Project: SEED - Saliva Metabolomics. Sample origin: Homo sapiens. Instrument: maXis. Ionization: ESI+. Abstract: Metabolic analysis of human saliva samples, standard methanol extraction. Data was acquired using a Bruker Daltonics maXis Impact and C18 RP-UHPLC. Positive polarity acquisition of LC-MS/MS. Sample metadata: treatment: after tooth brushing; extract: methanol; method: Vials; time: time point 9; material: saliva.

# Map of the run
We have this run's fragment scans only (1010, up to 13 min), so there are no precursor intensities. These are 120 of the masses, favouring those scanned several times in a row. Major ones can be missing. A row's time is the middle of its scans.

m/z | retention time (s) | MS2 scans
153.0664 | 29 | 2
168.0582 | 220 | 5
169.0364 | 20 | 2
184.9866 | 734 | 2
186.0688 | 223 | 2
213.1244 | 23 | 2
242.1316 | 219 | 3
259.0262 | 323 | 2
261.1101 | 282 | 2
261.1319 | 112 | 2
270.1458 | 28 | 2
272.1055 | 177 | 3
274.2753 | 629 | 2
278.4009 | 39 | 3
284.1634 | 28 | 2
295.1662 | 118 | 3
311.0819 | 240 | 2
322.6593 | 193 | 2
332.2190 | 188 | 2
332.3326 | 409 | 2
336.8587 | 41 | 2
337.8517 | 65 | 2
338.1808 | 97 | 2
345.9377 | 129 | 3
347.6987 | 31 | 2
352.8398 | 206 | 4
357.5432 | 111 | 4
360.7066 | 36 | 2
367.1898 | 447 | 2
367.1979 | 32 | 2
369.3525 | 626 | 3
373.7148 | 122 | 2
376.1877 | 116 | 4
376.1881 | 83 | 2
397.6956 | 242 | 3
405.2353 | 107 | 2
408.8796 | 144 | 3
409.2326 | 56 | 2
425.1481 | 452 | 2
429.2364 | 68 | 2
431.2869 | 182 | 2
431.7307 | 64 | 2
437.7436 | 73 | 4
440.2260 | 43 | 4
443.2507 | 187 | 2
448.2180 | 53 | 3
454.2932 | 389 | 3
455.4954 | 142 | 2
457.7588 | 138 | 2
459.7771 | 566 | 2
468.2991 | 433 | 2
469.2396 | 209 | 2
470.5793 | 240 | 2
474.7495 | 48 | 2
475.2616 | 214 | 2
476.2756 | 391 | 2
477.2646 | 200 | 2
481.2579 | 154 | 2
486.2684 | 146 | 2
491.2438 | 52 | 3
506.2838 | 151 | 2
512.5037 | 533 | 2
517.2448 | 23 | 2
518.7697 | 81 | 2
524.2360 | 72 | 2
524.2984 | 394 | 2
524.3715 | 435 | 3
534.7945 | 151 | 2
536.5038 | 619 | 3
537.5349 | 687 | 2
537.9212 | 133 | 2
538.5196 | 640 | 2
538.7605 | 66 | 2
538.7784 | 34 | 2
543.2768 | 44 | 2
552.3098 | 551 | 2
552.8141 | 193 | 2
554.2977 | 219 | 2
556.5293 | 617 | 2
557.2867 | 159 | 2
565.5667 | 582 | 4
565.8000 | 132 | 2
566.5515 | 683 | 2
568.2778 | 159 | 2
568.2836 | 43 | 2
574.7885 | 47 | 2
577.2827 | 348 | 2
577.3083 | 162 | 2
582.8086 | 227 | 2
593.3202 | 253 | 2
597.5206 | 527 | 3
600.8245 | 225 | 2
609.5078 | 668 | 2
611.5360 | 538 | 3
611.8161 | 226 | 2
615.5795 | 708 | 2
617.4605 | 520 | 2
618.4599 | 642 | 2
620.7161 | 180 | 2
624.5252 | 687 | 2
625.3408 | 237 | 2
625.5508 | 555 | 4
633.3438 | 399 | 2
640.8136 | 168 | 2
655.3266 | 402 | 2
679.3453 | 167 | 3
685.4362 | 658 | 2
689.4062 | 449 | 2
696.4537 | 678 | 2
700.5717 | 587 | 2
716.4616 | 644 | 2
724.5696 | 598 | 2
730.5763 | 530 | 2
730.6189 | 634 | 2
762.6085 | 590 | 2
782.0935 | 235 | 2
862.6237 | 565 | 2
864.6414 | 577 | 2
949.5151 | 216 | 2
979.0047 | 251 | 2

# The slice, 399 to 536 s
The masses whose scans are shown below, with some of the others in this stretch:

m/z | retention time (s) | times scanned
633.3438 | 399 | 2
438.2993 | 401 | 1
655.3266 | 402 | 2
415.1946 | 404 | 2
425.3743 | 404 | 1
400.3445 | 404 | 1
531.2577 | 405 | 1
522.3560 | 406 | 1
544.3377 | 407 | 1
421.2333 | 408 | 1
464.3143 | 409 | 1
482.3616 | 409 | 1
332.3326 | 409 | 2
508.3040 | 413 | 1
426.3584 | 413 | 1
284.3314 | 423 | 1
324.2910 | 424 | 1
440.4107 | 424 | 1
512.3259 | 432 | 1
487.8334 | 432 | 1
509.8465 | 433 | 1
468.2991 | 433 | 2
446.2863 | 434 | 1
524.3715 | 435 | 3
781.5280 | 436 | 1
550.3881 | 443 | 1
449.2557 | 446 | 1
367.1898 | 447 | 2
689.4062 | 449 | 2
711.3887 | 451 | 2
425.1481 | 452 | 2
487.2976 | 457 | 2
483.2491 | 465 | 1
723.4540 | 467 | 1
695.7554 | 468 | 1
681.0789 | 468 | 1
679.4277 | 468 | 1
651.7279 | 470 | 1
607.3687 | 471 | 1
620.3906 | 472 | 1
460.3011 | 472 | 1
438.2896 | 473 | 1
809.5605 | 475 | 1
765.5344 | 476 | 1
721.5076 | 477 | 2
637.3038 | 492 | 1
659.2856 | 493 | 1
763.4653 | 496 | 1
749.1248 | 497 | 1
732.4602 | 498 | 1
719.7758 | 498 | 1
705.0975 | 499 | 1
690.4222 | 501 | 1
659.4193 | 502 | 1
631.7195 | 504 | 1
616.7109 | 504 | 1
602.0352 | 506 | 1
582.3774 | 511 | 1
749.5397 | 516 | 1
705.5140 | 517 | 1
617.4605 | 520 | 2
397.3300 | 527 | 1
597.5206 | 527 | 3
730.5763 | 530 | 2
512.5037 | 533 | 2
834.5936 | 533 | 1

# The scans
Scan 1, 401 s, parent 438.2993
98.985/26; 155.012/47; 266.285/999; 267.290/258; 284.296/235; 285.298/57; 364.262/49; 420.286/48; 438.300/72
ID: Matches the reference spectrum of LPE O-16:1: C21H44NO6P, ion [M+H]+. Double-bond position and branching are not determined.
Peak assignments: 438.300 C21H45NO6P+ (precursor); 420.286 C21H43NO5P+; 364.262 C18H39NO4P+; 284.296 C18H38NO+; 266.285 C18H36N+; 98.985 H4O4P+

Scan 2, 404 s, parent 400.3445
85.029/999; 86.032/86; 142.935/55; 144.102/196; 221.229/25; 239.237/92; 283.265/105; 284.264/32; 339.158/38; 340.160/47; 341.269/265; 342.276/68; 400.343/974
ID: acylcarnitine; CAR 16:0; C23H45NO4; [M+H]+. Branching and the place of the chain on the backbone are not determined.
Peak assignments: 400.343 C23H46NO4+ (precursor); 341.269 C20H37O4+; 283.265 C18H35O2+; 239.237 C16H31O+; 144.102 C7H14NO2+; 85.029 C4H5O2+

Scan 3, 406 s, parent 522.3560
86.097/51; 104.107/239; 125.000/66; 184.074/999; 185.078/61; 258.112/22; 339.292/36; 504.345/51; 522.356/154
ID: LPC 18:1, C26H52NO7P, [M+H]+; lysophosphatidylcholine by its class-specific fragments. Double-bond position and branching are not determined.
Peak assignments: 522.356 C26H53NO7P+ (precursor); 504.345 C26H51NO6P+; 184.074 C5H15NO4P+; 125.000 C2H6O4P+; 104.107 C5H14NO+; 86.097 C5H12N+

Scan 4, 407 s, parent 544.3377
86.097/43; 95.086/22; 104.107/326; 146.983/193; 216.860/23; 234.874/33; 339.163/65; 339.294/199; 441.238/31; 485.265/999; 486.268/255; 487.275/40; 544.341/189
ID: Appears at about the same time as scan 3, and the two masses fit one molecule, C26H52NO7P, as [M+H]+ there and [M+Na]+ here. The ion is then C26H52NNaO7P+.
Peak assignments: 544.341 C26H52NNaO7P+ (precursor); 485.265 C23H43NaO7P+; 146.983 C2H5NaO4P+; 104.107 C5H14NO+; 86.097 C5H12N+

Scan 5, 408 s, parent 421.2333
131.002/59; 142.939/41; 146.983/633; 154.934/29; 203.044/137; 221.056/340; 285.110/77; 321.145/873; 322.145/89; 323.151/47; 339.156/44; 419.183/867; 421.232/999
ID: Likely formula C18H39O7P ([M+Na]+, ion C18H39NaO7P+). (p = 0.95).
Peak assignments: 421.232 C18H39NaO7P+ (precursor); 321.145 C12H27NaO6P+; 285.110 C10H22O7P+; 221.056 C6H15NaO5P+; 203.044 C6H13NaO4P+; 146.983 C2H5NaO4P+
Structure candidates for C18H39O7P [M+Na]+, most likely first: Tri(butoxyethyl)phosphate, CCCCOCCOP(=O)(OCCOCCCC)OCCOCCCC, p=16%; not listed, p=84%

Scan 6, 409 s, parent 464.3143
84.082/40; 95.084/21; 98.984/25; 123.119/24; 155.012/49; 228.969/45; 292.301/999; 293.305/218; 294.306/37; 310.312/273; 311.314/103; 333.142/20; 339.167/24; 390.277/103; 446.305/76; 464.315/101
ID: Lipid LPE O-18:2 (C23H46NO6P, [M+H]+), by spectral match.
Peak assignments: 464.315 C23H47NO6P+ (precursor); 446.305 C23H45NO5P+; 390.277 C20H41NO4P+; 310.312 C20H40NO+; 292.301 C20H38N+; 155.012 C3H8O5P+

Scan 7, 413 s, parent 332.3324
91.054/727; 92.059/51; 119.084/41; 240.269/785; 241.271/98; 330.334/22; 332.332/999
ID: [M]+ of C23H42N: Benzyl-dimethyl-tetradecylammonium, CCCCCCCCCCCCCC[N+](C)(C)Cc1ccccc1, or an isomer much like it. (p = 0.97). Likely class: Benzene and substituted derivatives.
Peak assignments: 332.332 C23H42N+ (precursor); 240.269 C16H34N+; 119.084 C9H11+; 91.054 C7H7+

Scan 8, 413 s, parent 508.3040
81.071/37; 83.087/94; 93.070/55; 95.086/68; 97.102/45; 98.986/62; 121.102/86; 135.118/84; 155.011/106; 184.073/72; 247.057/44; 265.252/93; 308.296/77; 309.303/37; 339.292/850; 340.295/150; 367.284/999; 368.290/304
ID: Ion formula C24H47NO8P+; adduct and structure open. (p = 0.92).
Peak assignments: 367.284 C22H39O4+; 339.292 C21H39O3+; 308.296 C20H38NO+; 265.252 C18H33O+; 184.073 C5H15NO4P+; 155.011 C3H8O5P+; 135.118 C10H15+; 121.102 C9H13+; 97.102 C7H13+; 95.086 C7H11+; 93.070 C7H9+; 83.087 C6H11+

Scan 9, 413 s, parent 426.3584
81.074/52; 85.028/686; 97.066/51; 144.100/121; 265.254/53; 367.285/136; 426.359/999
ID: Ion formula C25H48NO4+; adduct and structure open. (p = 1.00).
Peak assignments: 426.359 C25H48NO4+ (precursor); 367.285 C22H39O4+; 265.254 C18H33O+; 97.066 C6H9O+; 85.028 C4H5O2+

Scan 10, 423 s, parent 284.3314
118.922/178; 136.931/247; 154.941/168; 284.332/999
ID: Best ion formula, uncertain: C19H42N+.

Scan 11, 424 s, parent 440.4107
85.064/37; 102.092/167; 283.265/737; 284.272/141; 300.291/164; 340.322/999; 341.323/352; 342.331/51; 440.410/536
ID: Likely formula C27H53NO3 ([M+H]+, ion C27H54NO3+). (p = 0.94).
Peak assignments: 440.410 C27H54NO3+ (precursor); 340.322 C21H42NO2+; 300.291 C18H38NO2+; 283.265 C18H35O2+; 102.092 C5H12NO+
Structure candidates for C27H53NO3 [M+H]+, most likely first: CCCCCCCCCCCCCCCC(=O)OCCN1C(C)(C)CC(O)CC1(C)C (in silico), p=20%; not listed, p=80%

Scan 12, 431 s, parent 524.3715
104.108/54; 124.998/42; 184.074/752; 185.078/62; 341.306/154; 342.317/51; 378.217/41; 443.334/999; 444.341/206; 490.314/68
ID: lysophosphatidylcholine; LPC 18:0; C26H54NO7P; [M+H]+.
Peak assignments: 443.334 C25H48O4P+; 342.317 C24H40N+; 341.306 C21H41O3+; 184.074 C5H15NO4P+; 104.108 C5H14NO+

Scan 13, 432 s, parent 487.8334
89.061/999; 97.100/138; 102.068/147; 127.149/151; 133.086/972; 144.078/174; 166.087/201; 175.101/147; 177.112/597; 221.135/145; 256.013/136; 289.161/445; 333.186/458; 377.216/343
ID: Fragments with one fitting formula: 127.149 C9H19+, 97.100 C7H13+, 89.061 C4H9O2+.

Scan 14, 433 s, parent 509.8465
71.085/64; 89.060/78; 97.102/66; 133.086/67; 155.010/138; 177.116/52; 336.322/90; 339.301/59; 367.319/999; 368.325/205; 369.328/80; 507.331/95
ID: Fragments with one fitting formula: 97.102 C7H13+, 89.060 C4H9O2+, 71.085 C5H11+.

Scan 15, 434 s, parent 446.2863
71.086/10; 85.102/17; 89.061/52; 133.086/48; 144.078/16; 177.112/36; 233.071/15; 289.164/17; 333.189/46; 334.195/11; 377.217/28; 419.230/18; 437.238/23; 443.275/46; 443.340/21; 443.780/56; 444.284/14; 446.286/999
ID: Fragments with one fitting formula: 89.061 C4H9O2+, 85.102 C6H13+, 71.086 C5H11+.

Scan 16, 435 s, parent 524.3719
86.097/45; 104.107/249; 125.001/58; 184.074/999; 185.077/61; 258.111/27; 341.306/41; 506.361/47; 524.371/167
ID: LPC 18:0, C26H54NO7P, [M+H]+; lysophosphatidylcholine by its class-specific fragments. Branching and the place of the chain on the backbone are not determined.
Peak assignments: 524.371 C26H55NO7P+ (precursor); 506.361 C26H53NO6P+; 341.306 C21H41O3+; 184.074 C5H15NO4P+; 125.001 C2H6O4P+; 104.107 C5H14NO+; 86.097 C5H12N+

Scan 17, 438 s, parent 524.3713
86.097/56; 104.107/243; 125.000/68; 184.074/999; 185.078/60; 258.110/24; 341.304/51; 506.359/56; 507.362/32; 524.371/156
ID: LPC 18:0, C26H54NO7P, [M+H]+; lysophosphatidylcholine by its class-specific fragments. Branching and the place of the chain on the backbone are not determined.
Peak assignments: 524.371 C26H55NO7P+ (precursor); 506.359 C26H53NO6P+; 341.304 C21H41O3+; 184.074 C5H15NO4P+; 125.000 C2H6O4P+; 104.107 C5H14NO+; 86.097 C5H12N+

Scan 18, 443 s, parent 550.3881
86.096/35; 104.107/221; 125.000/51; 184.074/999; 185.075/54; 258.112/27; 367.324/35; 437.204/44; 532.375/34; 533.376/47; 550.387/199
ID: lysophosphatidylcholine; LPC 20:1; C28H56NO7P; [M+H]+. The chain is known only by its carbons and double bonds.
Peak assignments: 550.387 C28H57NO7P+ (precursor); 184.074 C5H15NO4P+; 125.000 C2H6O4P+; 104.107 C5H14NO+

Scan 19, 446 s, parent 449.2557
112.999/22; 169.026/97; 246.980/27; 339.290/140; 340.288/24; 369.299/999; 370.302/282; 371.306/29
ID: [M+Na]+ of C20H42O7S; probably 2-[2-(2-tetradecoxyethoxy)ethoxy]ethyl hydrogen sulfate, CCCCCCCCCCCCCCOCCOCCOCCOS(=O)(=O)O or a near isomer. (p = 0.78).
Peak assignments: 369.299 C20H42NaO4+; 339.290 C19H40NaO3+

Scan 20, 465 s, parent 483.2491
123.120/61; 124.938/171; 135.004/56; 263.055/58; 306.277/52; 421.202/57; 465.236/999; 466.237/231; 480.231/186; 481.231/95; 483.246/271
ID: Ranked ion formulas (unconfirmed): C27H35N2O6+ 0.51. Top candidate: [M+H]+ of C27H34N2O6. Under C27H35N2O6+: peaks explained: 465.236 C27H33N2O5+, 421.202 C26H29O5+, 263.055 C13H11O6+, 135.004 C2H3N2O5+.

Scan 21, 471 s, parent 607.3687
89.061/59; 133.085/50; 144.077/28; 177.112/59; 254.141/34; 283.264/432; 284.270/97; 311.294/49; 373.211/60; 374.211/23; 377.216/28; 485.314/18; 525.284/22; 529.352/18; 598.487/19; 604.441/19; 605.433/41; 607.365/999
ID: Neutral losses: C12H20O10 to 283.264. Fragments with one fitting formula: 89.061 C4H9O2+.

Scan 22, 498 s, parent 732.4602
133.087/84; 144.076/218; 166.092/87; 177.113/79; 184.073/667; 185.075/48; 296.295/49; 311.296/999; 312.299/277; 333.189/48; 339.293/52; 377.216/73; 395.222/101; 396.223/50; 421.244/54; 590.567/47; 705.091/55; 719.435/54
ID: Level 4: C41H67NO8P+.
Peak assignments: 311.296 C20H39O2+; 296.295 C19H38NO+; 184.073 C5H15NO4P+

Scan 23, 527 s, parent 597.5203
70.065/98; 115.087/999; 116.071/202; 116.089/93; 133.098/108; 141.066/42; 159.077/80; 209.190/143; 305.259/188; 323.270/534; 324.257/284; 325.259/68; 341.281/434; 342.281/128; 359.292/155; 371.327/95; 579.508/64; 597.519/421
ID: Likely formula C35H68N2O5 ([M+H]+, ion C35H69N2O5+). (p = 0.99).
Peak assignments: 597.519 C35H69N2O5+ (precursor); 579.508 C35H67N2O4+; 371.327 C21H43N2O3+; 359.292 C19H39N2O4+; 341.281 C19H37N2O3+; 323.270 C19H35N2O2+; 305.259 C19H33N2O+; 209.190 C14H25O+; 159.077 C6H11N2O3+; 141.066 C6H9N2O2+; 133.098 C5H13N2O2+; 116.071 C5H10NO2+; 115.087 C5H11N2O+; 70.065 C4H8N+
Structure candidates for C35H68N2O5 [M+H]+, most likely first: CCCCCCCCCCCCCCCC(=O)OC(CCCCCCCCCCC)CC(=O)NC(CCCN)C(=O)O (in silico), p=19%; CCCCCCCCCCCCCCCC(=O)OC(CCCCCC)CCCCCCC(=O)NC(CCCN)C(=O)O, p=4%; CCCCCCCCCCCCCCCC(=O)NCCCC(NC(=O)CC(O)CCCCCCCCCCC)C(=O)O (in silico), p=3%; not listed, p=74%

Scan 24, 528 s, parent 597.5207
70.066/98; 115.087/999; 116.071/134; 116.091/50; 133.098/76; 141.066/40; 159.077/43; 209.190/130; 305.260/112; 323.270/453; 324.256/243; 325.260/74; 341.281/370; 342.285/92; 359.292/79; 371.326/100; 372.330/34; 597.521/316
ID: Likely formula C35H68N2O5 ([M+H]+, ion C35H69N2O5+). (p = 0.99).
Peak assignments: 597.521 C35H69N2O5+ (precursor); 371.326 C21H43N2O3+; 359.292 C19H39N2O4+; 341.281 C19H37N2O3+; 324.256 C19H34NO3+; 323.270 C19H35N2O2+; 305.260 C19H33N2O+; 209.190 C14H25O+; 159.077 C6H11N2O3+; 133.098 C5H13N2O2+; 116.071 C5H10NO2+; 115.087 C5H11N2O+; 70.066 C4H8N+
Structure candidates for C35H68N2O5 [M+H]+, most likely first: CCCCCCCCCCCCCCCC(=O)OC(CCCCCCCCCCC)CC(=O)NC(CCCN)C(=O)O (in silico), p=19%; CCCCCCCCCCCCCCCC(=O)OC(CCCCCC)CCCCCCC(=O)NC(CCCN)C(=O)O, p=4%; CCCCCCCCCCCCCCCC(=O)NCCCC(NC(=O)CC(O)CCCCCCCCCCC)C(=O)O (in silico), p=3%; not listed, p=74%

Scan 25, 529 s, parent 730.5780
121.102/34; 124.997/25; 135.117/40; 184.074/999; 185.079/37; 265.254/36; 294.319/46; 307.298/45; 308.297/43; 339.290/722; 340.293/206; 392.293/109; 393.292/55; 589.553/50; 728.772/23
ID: Ion formula C41H81NO7P+; adduct and structure open. (p = 0.99). Likely class: Glycerophospholipids.
Peak assignments: 339.290 C21H39O3+; 308.297 C20H38NO+; 307.298 C21H39O+; 294.319 C20H40N+; 184.074 C5H15NO4P+

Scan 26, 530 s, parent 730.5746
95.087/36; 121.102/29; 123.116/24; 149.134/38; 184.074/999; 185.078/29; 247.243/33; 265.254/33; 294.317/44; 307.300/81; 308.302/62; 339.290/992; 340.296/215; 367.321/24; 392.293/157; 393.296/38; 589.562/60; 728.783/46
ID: Ion formula C41H81NO7P+; adduct and structure open. (p = 0.99).
Peak assignments: 589.562 C39H73O3+; 339.290 C21H39O3+; 307.300 C21H39O+; 294.317 C20H40N+; 184.074 C5H15NO4P+

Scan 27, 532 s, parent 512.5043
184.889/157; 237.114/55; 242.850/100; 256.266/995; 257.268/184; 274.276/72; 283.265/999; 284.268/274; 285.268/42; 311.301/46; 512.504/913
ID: Ion formula C32H66NO3+; adduct and structure open. (p = 0.94). Likely class: Fatty Acyls.
Peak assignments: 512.504 C32H66NO3+ (precursor); 283.265 C18H35O2+; 274.276 C16H36NO2+; 256.266 C16H34NO+

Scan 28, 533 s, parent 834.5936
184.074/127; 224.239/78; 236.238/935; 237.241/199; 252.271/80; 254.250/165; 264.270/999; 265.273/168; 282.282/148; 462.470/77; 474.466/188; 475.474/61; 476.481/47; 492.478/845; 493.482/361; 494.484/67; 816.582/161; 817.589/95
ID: Likely formula C44H83NO13 ([M+H]+, ion C44H84NO13+). (p = 0.98). Likely class: Sphingolipids.
Peak assignments: 816.582 C44H82NO12+; 492.478 C32H62NO2+; 476.481 C32H62NO+; 474.466 C32H60NO+; 462.470 C31H60NO+; 282.282 C18H36NO+; 264.270 C18H34N+; 254.250 C16H32NO+; 252.271 C17H34N+; 236.238 C16H30N+; 224.239 C15H30N+

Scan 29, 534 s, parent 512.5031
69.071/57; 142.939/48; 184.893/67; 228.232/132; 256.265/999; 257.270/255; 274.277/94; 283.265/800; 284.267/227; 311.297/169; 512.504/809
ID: Ion formula C32H66NO3+; adduct and structure open. (p = 0.94).
Peak assignments: 512.504 C32H66NO3+ (precursor); 311.297 C20H39O2+; 283.265 C18H35O2+; 274.277 C16H36NO2+; 256.265 C16H34NO+; 228.232 C14H30NO+; 69.071 C5H9+

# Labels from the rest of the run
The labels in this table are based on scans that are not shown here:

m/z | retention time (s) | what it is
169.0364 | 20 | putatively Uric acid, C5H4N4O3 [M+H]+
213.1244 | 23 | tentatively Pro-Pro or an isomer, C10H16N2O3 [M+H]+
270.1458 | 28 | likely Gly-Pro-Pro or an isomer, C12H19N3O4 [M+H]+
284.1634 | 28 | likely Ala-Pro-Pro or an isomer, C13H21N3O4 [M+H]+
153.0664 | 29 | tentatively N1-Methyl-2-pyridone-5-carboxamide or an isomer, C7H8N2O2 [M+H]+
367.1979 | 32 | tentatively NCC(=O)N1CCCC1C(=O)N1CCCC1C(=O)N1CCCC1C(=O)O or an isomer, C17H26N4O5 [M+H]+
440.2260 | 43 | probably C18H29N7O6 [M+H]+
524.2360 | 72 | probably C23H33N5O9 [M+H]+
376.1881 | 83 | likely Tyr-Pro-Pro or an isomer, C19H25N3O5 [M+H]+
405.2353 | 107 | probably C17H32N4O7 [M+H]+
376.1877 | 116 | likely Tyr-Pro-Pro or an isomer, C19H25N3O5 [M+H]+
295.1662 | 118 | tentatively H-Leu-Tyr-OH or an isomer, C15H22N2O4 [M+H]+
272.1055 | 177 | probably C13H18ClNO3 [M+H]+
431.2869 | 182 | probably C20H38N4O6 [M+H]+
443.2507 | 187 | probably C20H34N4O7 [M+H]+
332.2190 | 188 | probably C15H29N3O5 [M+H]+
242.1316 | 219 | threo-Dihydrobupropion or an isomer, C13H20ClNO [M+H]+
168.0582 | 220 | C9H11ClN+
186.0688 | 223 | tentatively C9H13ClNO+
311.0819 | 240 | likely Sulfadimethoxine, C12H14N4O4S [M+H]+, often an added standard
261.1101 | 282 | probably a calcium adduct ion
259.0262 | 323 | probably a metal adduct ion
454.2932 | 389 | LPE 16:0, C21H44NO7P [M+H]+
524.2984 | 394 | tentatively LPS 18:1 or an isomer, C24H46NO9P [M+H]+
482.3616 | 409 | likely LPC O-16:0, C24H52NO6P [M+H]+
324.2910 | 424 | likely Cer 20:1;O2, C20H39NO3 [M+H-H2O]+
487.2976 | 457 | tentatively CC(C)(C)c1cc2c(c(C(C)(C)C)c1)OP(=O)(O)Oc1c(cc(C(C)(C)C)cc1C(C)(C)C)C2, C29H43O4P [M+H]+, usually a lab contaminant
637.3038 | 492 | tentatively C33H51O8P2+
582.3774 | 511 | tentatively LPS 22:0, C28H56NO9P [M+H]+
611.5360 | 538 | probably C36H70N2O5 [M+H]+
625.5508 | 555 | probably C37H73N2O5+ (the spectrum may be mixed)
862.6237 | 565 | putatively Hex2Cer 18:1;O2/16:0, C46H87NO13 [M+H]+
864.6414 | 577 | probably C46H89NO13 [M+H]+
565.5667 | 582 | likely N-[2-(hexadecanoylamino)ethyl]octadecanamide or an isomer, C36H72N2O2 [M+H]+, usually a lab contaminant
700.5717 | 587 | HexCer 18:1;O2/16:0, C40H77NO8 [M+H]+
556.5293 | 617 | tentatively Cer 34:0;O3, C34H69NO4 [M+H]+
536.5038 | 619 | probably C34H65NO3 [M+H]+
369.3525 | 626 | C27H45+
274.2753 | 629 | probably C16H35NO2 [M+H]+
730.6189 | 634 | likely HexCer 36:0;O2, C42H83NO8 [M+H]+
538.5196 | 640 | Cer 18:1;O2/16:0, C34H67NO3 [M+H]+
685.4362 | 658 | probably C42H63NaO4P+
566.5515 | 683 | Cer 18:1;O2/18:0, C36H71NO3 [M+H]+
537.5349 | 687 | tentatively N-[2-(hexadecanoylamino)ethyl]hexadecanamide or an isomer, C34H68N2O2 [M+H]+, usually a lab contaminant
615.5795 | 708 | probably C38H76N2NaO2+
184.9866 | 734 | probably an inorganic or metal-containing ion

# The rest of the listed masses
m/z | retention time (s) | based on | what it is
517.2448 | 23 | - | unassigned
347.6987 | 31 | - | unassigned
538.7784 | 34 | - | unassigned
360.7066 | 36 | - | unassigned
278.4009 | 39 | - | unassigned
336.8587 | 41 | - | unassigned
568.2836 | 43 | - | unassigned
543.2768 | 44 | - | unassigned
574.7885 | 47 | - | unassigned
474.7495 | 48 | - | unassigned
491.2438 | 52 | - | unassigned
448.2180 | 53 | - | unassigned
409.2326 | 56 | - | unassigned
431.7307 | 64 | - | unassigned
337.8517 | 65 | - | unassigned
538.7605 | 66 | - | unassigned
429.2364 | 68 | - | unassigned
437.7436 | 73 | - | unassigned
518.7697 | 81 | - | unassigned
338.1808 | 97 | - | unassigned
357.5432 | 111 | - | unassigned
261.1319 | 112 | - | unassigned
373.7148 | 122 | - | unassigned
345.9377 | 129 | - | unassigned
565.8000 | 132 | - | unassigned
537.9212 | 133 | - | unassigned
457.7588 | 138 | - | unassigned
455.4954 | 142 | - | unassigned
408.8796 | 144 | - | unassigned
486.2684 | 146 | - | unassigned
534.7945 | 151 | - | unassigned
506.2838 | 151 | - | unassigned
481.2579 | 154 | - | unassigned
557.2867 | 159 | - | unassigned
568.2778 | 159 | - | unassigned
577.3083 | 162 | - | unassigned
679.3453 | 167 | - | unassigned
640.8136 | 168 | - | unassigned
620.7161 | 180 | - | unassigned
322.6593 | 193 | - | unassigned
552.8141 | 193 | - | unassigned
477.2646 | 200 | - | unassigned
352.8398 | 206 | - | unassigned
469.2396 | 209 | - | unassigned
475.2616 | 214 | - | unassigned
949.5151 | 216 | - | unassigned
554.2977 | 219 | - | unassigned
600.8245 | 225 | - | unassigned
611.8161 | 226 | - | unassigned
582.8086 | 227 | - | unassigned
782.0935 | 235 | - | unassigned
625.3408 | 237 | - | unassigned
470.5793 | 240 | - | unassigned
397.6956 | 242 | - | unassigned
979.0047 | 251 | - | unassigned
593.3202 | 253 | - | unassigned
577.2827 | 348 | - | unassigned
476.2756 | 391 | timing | probably [M+Na]+ of the molecule that gives 454.2932 (LPE 16:0)
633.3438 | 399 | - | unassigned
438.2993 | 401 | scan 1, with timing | putatively LPE O-16:1, C21H44NO6P [M+H]+, though it may just be [M+K]+ of the molecule that gives 400.3445 (CAR 16:0)
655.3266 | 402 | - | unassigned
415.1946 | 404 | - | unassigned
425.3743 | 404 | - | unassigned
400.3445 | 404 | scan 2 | CAR 16:0, C23H45NO4 [M+H]+
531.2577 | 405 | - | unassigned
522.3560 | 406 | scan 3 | LPC 18:1, C26H52NO7P [M+H]+
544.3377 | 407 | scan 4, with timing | probably [M+Na]+ of the molecule that gives 522.3560 (LPC 18:1)
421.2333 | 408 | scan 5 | probably C18H39O7P [M+Na]+
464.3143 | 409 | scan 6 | putatively LPE O-18:2, C23H46NO6P [M+H]+
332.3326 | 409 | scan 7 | Benzyl-dimethyl-tetradecylammonium or an isomer, C23H42N [M]+, usually a lab contaminant
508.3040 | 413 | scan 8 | C24H47NO8P+
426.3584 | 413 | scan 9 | C25H48NO4+
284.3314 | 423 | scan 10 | tentatively C19H42N+
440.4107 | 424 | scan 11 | probably C27H53NO3 [M+H]+
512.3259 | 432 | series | probably an ethoxylated polymer, in a series 44.026 Da apart in neutral mass
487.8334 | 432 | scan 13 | unassigned
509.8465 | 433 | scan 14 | unassigned
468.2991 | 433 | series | probably an ethoxylated polymer, in a series 44.026 Da apart in neutral mass
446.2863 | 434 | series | probably an ethoxylated polymer, in a series 44.026 Da apart in neutral mass
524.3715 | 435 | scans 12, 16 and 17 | LPC 18:0, C26H54NO7P [M+H]+
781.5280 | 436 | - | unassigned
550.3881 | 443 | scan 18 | LPC 20:1, C28H56NO7P [M+H]+
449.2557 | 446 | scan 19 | likely 2-[2-(2-tetradecoxyethoxy)ethoxy]ethyl hydrogen sulfate or an isomer, C20H42O7S [M+Na]+, usually a lab contaminant
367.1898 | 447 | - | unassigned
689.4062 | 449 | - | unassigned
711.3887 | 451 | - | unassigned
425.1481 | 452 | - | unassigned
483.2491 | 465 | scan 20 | unassigned
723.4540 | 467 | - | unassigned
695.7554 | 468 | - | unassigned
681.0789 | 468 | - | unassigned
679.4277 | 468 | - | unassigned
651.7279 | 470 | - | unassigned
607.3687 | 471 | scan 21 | unassigned
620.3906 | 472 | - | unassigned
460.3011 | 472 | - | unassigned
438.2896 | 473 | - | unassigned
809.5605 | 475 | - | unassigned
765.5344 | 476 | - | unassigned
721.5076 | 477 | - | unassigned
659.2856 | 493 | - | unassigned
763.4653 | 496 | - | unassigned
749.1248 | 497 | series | probably an ethoxylated polymer, in a series 44.026 Da apart in neutral mass
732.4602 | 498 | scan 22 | C41H67NO8P+
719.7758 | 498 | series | probably an ethoxylated polymer, in a series 44.026 Da apart in neutral mass
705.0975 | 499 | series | probably an ethoxylated polymer, in a series 44.026 Da apart in neutral mass
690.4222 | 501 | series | probably an ethoxylated polymer, in a series 44.026 Da apart in neutral mass
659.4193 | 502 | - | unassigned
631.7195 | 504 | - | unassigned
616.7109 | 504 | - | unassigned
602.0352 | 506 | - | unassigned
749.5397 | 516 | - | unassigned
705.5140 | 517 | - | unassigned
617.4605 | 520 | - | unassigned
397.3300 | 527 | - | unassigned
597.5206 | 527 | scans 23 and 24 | probably C35H68N2O5 [M+H]+
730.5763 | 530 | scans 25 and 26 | C41H81NO7P+
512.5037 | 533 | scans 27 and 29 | C32H66NO3+
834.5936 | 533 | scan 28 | probably C44H83NO13 [M+H]+
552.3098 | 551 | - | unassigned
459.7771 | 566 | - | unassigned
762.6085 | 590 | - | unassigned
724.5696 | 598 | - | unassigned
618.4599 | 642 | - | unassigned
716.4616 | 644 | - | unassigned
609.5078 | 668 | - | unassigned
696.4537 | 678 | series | probably an ethoxylated polymer, in a series 44.026 Da apart in neutral mass
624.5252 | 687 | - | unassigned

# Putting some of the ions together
- At 389 s, 2 masses probably come from one molecule, LPE 16:0 (C21H44NO7P): 454.2932 [M+H]+ and 476.2756 [M+Na]+.
- At 406 s, 2 masses probably come from one molecule, LPC 18:1 (C26H52NO7P): 522.3560 [M+H]+ and 544.3377 [M+Na]+.